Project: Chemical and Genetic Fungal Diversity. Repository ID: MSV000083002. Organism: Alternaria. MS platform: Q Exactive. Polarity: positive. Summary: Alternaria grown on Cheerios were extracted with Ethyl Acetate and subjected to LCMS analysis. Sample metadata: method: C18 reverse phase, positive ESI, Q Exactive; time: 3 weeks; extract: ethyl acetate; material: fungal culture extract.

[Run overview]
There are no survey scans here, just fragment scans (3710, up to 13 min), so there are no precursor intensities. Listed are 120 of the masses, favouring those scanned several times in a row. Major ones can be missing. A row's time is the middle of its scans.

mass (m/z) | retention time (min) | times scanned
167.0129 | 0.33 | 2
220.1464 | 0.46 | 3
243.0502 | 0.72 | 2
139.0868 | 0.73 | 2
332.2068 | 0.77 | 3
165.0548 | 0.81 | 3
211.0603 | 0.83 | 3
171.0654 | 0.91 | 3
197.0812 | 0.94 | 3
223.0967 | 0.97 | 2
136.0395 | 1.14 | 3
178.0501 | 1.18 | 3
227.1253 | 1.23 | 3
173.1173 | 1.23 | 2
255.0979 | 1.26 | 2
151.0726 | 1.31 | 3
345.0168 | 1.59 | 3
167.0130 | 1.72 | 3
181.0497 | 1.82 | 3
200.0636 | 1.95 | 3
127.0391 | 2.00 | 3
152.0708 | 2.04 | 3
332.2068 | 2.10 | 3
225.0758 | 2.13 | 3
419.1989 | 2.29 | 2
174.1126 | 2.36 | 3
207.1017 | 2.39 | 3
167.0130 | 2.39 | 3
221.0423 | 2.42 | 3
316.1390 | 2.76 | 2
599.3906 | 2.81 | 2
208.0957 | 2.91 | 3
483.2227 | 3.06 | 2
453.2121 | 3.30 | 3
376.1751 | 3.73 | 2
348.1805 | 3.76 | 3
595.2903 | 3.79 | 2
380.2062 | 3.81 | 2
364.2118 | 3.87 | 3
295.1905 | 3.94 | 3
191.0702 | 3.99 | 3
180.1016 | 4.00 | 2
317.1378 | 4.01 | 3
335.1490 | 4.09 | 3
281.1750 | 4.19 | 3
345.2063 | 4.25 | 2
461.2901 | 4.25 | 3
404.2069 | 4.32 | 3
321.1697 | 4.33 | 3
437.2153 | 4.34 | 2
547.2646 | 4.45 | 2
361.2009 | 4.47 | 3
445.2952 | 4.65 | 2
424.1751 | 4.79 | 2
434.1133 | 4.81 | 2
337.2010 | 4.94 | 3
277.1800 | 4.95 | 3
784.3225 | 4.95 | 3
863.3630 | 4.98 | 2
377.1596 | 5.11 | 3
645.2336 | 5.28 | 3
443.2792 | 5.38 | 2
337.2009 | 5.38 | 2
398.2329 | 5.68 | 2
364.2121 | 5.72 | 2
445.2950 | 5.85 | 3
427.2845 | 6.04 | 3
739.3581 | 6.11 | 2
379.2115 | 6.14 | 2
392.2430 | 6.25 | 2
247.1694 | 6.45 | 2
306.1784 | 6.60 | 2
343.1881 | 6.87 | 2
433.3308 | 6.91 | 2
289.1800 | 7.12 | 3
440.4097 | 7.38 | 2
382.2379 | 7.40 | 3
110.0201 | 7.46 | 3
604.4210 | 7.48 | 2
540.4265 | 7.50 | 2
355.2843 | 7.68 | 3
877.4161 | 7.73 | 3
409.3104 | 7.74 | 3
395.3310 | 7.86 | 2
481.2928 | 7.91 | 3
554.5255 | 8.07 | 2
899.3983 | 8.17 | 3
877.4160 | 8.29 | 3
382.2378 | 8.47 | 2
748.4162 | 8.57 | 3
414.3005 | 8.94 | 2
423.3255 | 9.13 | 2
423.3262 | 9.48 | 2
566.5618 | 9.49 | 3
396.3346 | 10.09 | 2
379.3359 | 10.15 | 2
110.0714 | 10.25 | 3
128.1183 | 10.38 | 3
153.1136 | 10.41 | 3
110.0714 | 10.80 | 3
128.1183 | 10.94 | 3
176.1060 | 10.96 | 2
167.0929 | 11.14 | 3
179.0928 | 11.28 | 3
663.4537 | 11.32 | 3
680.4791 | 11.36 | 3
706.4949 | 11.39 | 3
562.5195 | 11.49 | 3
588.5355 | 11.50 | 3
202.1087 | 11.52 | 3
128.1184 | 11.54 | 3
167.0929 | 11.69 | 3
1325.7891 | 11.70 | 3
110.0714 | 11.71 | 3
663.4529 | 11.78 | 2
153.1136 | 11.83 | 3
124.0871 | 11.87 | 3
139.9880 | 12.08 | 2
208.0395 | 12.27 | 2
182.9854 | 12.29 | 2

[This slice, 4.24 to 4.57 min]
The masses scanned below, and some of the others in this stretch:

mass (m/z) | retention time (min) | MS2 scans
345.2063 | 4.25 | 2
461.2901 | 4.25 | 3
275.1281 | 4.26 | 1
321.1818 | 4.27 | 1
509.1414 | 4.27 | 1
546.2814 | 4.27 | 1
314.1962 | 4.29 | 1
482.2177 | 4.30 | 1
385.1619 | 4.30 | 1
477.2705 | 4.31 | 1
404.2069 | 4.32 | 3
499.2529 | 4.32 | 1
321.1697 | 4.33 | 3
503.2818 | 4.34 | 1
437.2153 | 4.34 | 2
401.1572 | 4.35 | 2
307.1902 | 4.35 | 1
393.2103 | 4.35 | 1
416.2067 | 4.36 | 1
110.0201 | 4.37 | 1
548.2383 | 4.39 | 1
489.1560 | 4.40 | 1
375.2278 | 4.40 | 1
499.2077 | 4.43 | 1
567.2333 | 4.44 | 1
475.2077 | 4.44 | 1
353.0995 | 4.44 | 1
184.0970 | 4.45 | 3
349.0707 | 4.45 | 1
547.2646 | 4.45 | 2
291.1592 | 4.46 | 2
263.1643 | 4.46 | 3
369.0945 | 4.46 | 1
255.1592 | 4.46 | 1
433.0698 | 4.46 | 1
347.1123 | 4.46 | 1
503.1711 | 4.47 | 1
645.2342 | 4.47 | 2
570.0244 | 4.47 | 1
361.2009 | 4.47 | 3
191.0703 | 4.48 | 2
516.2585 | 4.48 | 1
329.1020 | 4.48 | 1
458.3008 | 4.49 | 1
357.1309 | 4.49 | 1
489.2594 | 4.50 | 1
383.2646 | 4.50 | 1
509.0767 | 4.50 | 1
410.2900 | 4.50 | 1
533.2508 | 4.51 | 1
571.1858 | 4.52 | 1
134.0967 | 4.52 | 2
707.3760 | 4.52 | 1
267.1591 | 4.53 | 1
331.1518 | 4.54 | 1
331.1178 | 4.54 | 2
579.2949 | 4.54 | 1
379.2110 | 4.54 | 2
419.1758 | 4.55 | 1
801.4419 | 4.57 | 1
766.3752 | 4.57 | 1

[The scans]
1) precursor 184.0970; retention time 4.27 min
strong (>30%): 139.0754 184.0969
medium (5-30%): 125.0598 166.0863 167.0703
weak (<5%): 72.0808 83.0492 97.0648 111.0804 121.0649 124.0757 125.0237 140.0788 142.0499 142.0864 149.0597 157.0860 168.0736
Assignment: C9H14NO3+; most likely C9H13NO3 as [M+H]+. No structure assigned. (p = 0.93).
Peak formulas, by exact mass: 72.0808: C4H10N+ | 97.0648: C6H9O+ | 111.0804: C7H11O+ | 121.0649: C8H9O+ | 124.0757: C7H10NO+ | 125.0598: C7H9O2+ | 139.0754: C8H11O2+ | 142.0499: C6H8NO3+ | 142.0864: C7H12NO2+ | 157.0860: C8H13O3+ | 166.0863: C9H12NO2+ | 167.0703: C9H11O3+ | 184.0969: C9H14NO3+ (precursor)
Structure candidates for C9H13NO3 [M+H]+, most likely first: 15% 3-Aipta, CC(=O)C1=C(O)C(C(C)C)NC1=O | 85% not listed

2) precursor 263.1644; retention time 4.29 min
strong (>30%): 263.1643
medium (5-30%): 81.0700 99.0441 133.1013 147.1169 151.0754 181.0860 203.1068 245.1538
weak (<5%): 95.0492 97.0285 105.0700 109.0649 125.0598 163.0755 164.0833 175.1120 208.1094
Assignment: The ion is C16H23O3+. (p = 1.00).
Peak formulas, by exact mass: 81.0700: C6H9+ | 95.0492: C6H7O+ | 97.0285: C5H5O2+ | 99.0441: C5H7O2+ | 105.0700: C8H9+ | 109.0649: C7H9O+ | 125.0598: C7H9O2+ | 133.1013: C10H13+ | 147.1169: C11H15+ | 151.0754: C9H11O2+ | 163.0755: C10H11O2+ | 164.0833: C10H12O2+• | 175.1120: C12H15O+ | 181.0860: C10H13O3+ | 203.1068: C13H15O2+ | 208.1094: C12H16O3+• | 245.1538: C16H21O2+ | 263.1643: C16H23O3+ (precursor)
Structure candidates for C16H24O4 [M+H-H2O]+, most likely first: 28% CC1CCCC=CC2CC(O)CC2C(O)C=CC(=O)O1 | 72% not listed

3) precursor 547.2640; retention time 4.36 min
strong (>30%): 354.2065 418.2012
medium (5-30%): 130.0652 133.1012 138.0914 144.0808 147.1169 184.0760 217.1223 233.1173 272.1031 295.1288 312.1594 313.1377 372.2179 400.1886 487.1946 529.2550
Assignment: Best ion formula, uncertain: C28H39N2O9+. This scan alone may not settle the call. (p = 0.58).
Peak formulas, by exact mass: 130.0652: C9H8N+ | 133.1012: C10H13+ | 138.0914: C8H12NO+ | 144.0808: C10H10N+ | 147.1169: C11H15+ | 184.0760: C12H10NO+ | 217.1223: C14H17O2+ | 233.1173: C14H17O3+ | 295.1288: C14H19N2O5+ | 312.1594: C19H22NO3+ | 354.2065: C22H28NO3+ | 372.2179: C22H30NO4+ | 400.1886: C23H28O6+• | 418.2012: C26H28NO4+ | 529.2550: C28H37N2O8+

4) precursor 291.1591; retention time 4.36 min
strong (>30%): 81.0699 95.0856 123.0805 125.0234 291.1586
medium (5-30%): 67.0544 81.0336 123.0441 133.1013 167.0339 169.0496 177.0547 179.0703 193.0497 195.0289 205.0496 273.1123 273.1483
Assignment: The ion is C17H23O4+. (p = 0.99).
Peak formulas, by exact mass: 67.0544: C5H7+ | 81.0336: C5H5O+ | 81.0699: C6H9+ | 95.0856: C7H11+ | 123.0441: C7H7O2+ | 123.0805: C8H11O+ | 125.0234: C6H5O3+ | 133.1013: C10H13+ | 167.0339: C8H7O4+ | 169.0496: C8H9O4+ | 177.0547: C10H9O3+ | 179.0703: C10H11O3+ | 193.0497: C10H9O4+ | 205.0496: C11H9O4+ | 273.1483: C17H21O3+ | 291.1586: C17H23O4+ (precursor)

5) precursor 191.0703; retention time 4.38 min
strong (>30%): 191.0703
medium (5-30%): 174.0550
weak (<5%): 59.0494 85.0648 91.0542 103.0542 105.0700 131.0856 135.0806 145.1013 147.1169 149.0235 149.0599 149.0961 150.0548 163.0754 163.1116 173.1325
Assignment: The ion is C11H11O3+. This scan alone may not settle the call.

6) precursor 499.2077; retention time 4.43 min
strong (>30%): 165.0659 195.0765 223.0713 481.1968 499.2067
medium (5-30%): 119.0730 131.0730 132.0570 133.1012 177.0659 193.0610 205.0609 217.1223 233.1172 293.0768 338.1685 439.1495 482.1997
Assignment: The ion is C26H31N2O8+. (p = 0.93).
Peak formulas, by exact mass: 119.0730: C8H9N+• | 132.0570: C9H8O+• | 133.1012: C10H13+ | 165.0659: C8H9N2O2+ | 177.0659: C9H9N2O2+ | 193.0610: C9H9N2O3+ | 195.0765: C9H11N2O3+ | 205.0609: C10H9N2O3+ | 217.1223: C14H17O2+ | 223.0713: C10H11N2O4+ | 233.1172: C14H17O3+ | 293.0768: C13H13N2O6+ | 439.1495: C23H23N2O7+ | 481.1968: C26H29N2O7+ | 499.2067: C26H31N2O8+ (precursor)

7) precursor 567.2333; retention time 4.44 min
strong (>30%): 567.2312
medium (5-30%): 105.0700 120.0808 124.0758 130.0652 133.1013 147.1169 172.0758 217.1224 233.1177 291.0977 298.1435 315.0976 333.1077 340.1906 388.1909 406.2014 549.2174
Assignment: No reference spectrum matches. No confident formula. Small ions: 147.1169 C11H15+, 133.1013 C10H13+, 130.0652 C9H8N+, 124.0758 C7H10NO+, 120.0808 C8H10N+, 105.0700 C8H9+.

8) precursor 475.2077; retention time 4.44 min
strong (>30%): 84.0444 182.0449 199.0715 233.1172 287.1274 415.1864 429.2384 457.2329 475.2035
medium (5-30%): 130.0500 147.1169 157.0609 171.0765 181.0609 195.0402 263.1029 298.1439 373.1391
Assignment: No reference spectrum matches. No confident formula. Neutral losses: C2H4O2 to 415.1864. Small ions: 171.0765 C7H11N2O3+, 157.0609 C6H9N2O3+, 147.1169 C11H15+, 130.0500 C5H8NO3+, 84.0444 C4H6NO+.

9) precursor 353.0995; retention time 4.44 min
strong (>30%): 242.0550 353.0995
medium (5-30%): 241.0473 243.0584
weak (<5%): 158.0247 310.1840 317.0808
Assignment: C18H18NaO6+; most likely C18H18O6 as [M+Na]+. No structure assigned. (p = 0.96).
Peak formulas, by exact mass: 241.0473: C12H10NaO4+ | 242.0550: C12H11NaO4+• | 353.0995: C18H18NaO6+ (precursor)

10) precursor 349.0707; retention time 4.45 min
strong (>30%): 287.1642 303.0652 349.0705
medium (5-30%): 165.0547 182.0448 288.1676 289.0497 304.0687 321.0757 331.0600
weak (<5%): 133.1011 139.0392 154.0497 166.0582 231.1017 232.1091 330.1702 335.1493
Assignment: C20H13O6+; most likely C20H12O6 as [M+H]+. No structure assigned.

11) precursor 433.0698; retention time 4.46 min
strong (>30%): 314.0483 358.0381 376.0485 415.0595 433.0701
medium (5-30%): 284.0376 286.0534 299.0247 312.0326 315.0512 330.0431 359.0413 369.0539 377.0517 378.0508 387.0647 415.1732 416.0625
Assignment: Reads as iron adduct ion (FeC18H21N2O7+). (p = 0.57)

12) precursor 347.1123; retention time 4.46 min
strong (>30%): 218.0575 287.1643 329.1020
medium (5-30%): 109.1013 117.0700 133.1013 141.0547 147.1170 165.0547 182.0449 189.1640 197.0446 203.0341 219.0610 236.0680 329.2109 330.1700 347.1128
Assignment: Best ion formula, uncertain: C18H19O7+. (p = 0.58).
Peak formulas, by exact mass: 109.1013: C8H13+ | 117.0700: C9H9+ | 133.1013: C10H13+ | 141.0547: C7H9O3+ | 147.1170: C11H15+ | 165.0547: C9H9O3+ | 197.0446: C9H9O5+ | 203.0341: C11H7O4+ | 218.0575: C12H10O4+• | 236.0680: C12H12O5+• | 329.1020: C18H17O6+ | 347.1128: C18H19O7+ (precursor)

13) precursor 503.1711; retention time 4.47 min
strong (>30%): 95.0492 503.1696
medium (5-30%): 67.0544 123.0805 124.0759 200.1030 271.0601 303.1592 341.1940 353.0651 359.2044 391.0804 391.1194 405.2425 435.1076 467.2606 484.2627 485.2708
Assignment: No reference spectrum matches. No confident formula. Small ions: 124.0759 C7H10NO+, 123.0805 C8H11O+, 95.0492 C6H7O+, 67.0544 C5H7+.

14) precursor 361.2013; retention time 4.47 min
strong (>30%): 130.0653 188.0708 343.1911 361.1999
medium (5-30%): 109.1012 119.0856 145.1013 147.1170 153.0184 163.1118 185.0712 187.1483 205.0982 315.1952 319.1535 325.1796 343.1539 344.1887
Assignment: Best ion formula, uncertain: C21H29O5+. (p = 0.81).
Peak formulas, by exact mass: 109.1012: C8H13+ | 119.0856: C9H11+ | 145.1013: C11H13+ | 147.1170: C11H15+ | 153.0184: C7H5O4+ | 163.1118: C11H15O+ | 187.1483: C14H19+ | 315.1952: C20H27O3+ | 319.1535: C18H23O5+ | 325.1796: C21H25O3+ | 343.1911: C21H27O4+ | 361.1999: C21H29O5+ (precursor)

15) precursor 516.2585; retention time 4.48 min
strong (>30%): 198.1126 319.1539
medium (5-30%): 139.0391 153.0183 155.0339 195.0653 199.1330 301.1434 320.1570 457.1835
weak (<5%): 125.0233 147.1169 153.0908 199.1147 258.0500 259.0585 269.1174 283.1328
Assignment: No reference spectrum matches. No confident formula. Small ions: 155.0339 C7H7O4+, 139.0391 C7H7O3+.

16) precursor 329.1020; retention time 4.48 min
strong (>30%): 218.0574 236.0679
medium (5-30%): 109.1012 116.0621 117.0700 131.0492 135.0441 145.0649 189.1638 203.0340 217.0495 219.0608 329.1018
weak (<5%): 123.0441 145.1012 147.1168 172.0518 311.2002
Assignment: Best ion formula, uncertain: C18H17O6+. (p = 0.79).
Peak formulas, by exact mass: 117.0700: C9H9+ | 131.0492: C9H7O+ | 135.0441: C8H7O2+ | 145.0649: C10H9O+ | 203.0340: C11H7O4+ | 217.0495: C12H9O4+ | 218.0574: C12H10O4+• | 236.0679: C12H12O5+• | 329.1018: C18H17O6+ (precursor)

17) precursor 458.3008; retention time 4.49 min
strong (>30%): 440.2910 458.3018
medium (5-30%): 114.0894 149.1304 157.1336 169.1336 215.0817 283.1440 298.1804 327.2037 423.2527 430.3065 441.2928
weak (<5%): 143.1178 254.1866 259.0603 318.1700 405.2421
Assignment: The ion is C26H40N3O4+. (p = 0.96).
Peak formulas, by exact mass: 157.1336: C8H17N2O+ | 169.1336: C9H17N2O+ | 215.0817: C12H11N2O2+ | 254.1866: C13H24N3O2+ | 283.1440: C17H19N2O2+ | 298.1804: C19H24NO2+ | 318.1700: C18H24NO4+ | 430.3065: C25H40N3O3+ | 440.2910: C26H38N3O3+ | 458.3018: C26H40N3O4+ (precursor)

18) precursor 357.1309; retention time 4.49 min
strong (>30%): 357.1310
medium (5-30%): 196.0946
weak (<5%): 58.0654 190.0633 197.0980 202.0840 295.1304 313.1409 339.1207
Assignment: C18H22NaO6+; most likely C18H22O6 as [M+Na]+. No structure assigned. (p = 0.97).
Peak formulas, by exact mass: 295.1304: C17H20NaO3+ | 313.1409: C17H22NaO4+ | 339.1207: C18H20NaO5+ | 357.1310: C18H22NaO6+ (precursor)
Structure candidates for C18H22O6 [M+Na]+, most likely first: 6% CC1CCCC(=O)CCC(O)C=Cc2cc(O)cc(O)c2C(=O)O1 | 4% 6'-hydroxypestalotiopsone C, CC(O)CCCCCc1cc(=O)c2c(CC(=O)O)cc(O)cc2o1 | 90% not listed

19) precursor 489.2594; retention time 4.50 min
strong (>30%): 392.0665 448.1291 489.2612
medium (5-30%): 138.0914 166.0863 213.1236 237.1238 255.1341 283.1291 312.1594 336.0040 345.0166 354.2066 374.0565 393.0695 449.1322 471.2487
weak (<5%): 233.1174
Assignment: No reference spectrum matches. No confident formula. Neutral losses: H2O to 471.2487. Small ions: 138.0914 C8H12NO+.

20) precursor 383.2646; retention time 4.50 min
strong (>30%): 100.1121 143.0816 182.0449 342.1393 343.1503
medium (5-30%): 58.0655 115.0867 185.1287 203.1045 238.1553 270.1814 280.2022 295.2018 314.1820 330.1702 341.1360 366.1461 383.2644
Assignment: C19H35N4O4+; most likely C19H34N4O4 as [M+H]+. No structure assigned. (p = 0.93). Likely class: Carboxylic acids and derivatives.
Peak formulas, by exact mass: 58.0655: C3H8N+ | 100.1121: C6H14N+ | 115.0867: C5H11N2O+ | 143.0816: C6H11N2O2+ | 182.0449: C8H8NO4+ | 185.1287: C9H17N2O2+ | 203.1045: C11H13N3O+• | 238.1553: C12H20N3O2+ | 270.1814: C13H24N3O3+ | 280.2022: C15H26N3O2+ | 295.2018: C16H27N2O3+ | 383.2644: C19H35N4O4+ (precursor)

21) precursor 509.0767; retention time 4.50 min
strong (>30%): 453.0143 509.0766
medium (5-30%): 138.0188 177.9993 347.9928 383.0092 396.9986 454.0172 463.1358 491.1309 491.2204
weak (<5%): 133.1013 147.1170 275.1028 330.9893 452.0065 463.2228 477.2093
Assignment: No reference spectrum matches. No confident formula. Neutral losses: C4H8 to 453.0143. Small ions: 147.1170 C11H15+, 133.1013 C10H13+.

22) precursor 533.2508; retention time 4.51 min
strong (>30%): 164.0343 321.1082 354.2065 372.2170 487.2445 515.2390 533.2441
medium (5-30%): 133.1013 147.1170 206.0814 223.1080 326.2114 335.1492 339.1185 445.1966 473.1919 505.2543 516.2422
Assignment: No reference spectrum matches. Candidate ion formulas, none certain: C27H37N2O9+, score 0.52. The first would be C27H36N2O9 as [M+H]+. Assuming C27H37N2O9+: assigned ions: 515.2390 C27H35N2O8+, 505.2543 C26H37N2O8+, 487.2445 C26H35N2O7+, 473.1919 C24H29N2O8+, 445.1966 C23H29N2O7+, 372.2170 C22H30NO4+, 354.2065 C22H28NO3+, 339.1185 C15H19N2O7+, 335.1492 C18H23O6+, 326.2114 C21H28NO2+, 321.1082 C15H17N2O6+, 223.1080 C11H15N2O3+, 206.0814 C11H12NO3+, 164.0343 C8H6NO3+, 147.1170 C11H15+, 133.1013 C10H13+. Neutral losses: CH2O2 to 487.2445.

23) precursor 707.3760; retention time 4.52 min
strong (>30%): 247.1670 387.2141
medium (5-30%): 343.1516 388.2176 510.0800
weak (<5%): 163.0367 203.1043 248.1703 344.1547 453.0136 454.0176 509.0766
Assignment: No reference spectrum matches. Candidate ion formulas, none certain: C39H56NaO10+, score 0.45.

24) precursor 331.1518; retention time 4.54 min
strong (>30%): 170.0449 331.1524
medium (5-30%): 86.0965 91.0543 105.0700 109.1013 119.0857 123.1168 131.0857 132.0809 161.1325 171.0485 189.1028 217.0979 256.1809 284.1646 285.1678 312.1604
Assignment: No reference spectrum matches. No confident formula. Small ions: 170.0449 C7H8NO4+, 161.1325 C12H17+, 132.0809 C9H10N+, 131.0857 C10H11+, 123.1168 C9H15+, 119.0857 C9H11+, 109.1013 C8H13+, 105.0700 C8H9+, 91.0543 C7H7+, 86.0965 C5H12N+.

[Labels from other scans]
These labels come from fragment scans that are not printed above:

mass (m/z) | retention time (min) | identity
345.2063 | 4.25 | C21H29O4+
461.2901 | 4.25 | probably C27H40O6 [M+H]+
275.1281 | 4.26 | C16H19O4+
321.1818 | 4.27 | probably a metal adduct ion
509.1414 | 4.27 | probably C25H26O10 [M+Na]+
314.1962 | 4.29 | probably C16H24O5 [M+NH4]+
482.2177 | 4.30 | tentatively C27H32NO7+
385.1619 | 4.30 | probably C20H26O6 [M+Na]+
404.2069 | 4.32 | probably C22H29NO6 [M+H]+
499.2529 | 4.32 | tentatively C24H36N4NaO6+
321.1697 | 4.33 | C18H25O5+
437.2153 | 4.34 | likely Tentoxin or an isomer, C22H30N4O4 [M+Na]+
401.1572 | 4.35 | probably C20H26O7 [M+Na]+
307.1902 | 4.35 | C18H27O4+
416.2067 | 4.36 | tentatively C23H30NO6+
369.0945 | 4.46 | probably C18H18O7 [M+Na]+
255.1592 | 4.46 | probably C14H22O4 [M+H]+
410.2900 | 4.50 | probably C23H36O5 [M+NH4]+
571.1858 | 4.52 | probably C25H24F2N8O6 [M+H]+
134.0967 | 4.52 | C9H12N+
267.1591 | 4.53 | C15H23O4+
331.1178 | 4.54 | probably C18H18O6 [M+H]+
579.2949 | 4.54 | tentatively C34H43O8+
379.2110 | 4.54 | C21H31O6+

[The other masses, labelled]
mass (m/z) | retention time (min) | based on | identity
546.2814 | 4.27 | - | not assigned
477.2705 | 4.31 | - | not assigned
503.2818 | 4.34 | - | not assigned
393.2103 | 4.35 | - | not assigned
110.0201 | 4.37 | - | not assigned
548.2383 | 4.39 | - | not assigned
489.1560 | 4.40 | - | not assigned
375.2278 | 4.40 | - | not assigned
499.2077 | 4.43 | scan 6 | C26H31N2O8+
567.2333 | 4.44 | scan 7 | not assigned
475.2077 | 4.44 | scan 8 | not assigned
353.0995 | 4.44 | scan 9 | probably C18H18O6 [M+Na]+
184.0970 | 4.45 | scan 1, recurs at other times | probably C9H13NO3 [M+H]+ (perhaps background, or a peak's tail)
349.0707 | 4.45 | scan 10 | probably C20H12O6 [M+H]+
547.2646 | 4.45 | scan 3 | tentatively C28H39N2O9+
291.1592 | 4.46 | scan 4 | C17H23O4+
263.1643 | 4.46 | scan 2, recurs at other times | C16H23O3+ (perhaps background, or a peak's tail)
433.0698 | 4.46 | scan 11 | probably an iron adduct ion
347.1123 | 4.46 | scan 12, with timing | probably [M+H]+ of the molecule that gives 369.0945 (C18H18O7)
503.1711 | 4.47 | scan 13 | not assigned
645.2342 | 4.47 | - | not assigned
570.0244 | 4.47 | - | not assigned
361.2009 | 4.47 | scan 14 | tentatively C21H29O5+
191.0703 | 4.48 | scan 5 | probably C11H11O3+
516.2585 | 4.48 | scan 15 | not assigned
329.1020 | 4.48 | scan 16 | tentatively C18H17O6+
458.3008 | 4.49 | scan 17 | C26H40N3O4+
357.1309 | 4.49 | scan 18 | probably C18H22O6 [M+Na]+
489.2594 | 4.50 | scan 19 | not assigned
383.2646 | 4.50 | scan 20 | probably C19H34N4O4 [M+H]+
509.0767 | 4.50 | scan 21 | not assigned
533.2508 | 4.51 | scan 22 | not assigned
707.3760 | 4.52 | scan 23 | not assigned
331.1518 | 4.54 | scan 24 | not assigned
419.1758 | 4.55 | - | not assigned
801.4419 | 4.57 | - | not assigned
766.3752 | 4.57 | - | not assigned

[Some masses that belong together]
- At 4.46 min, 2 masses probably come from one molecule, C18H18O7: 369.0945 [M+Na]+ and 347.1123 [M+H]+.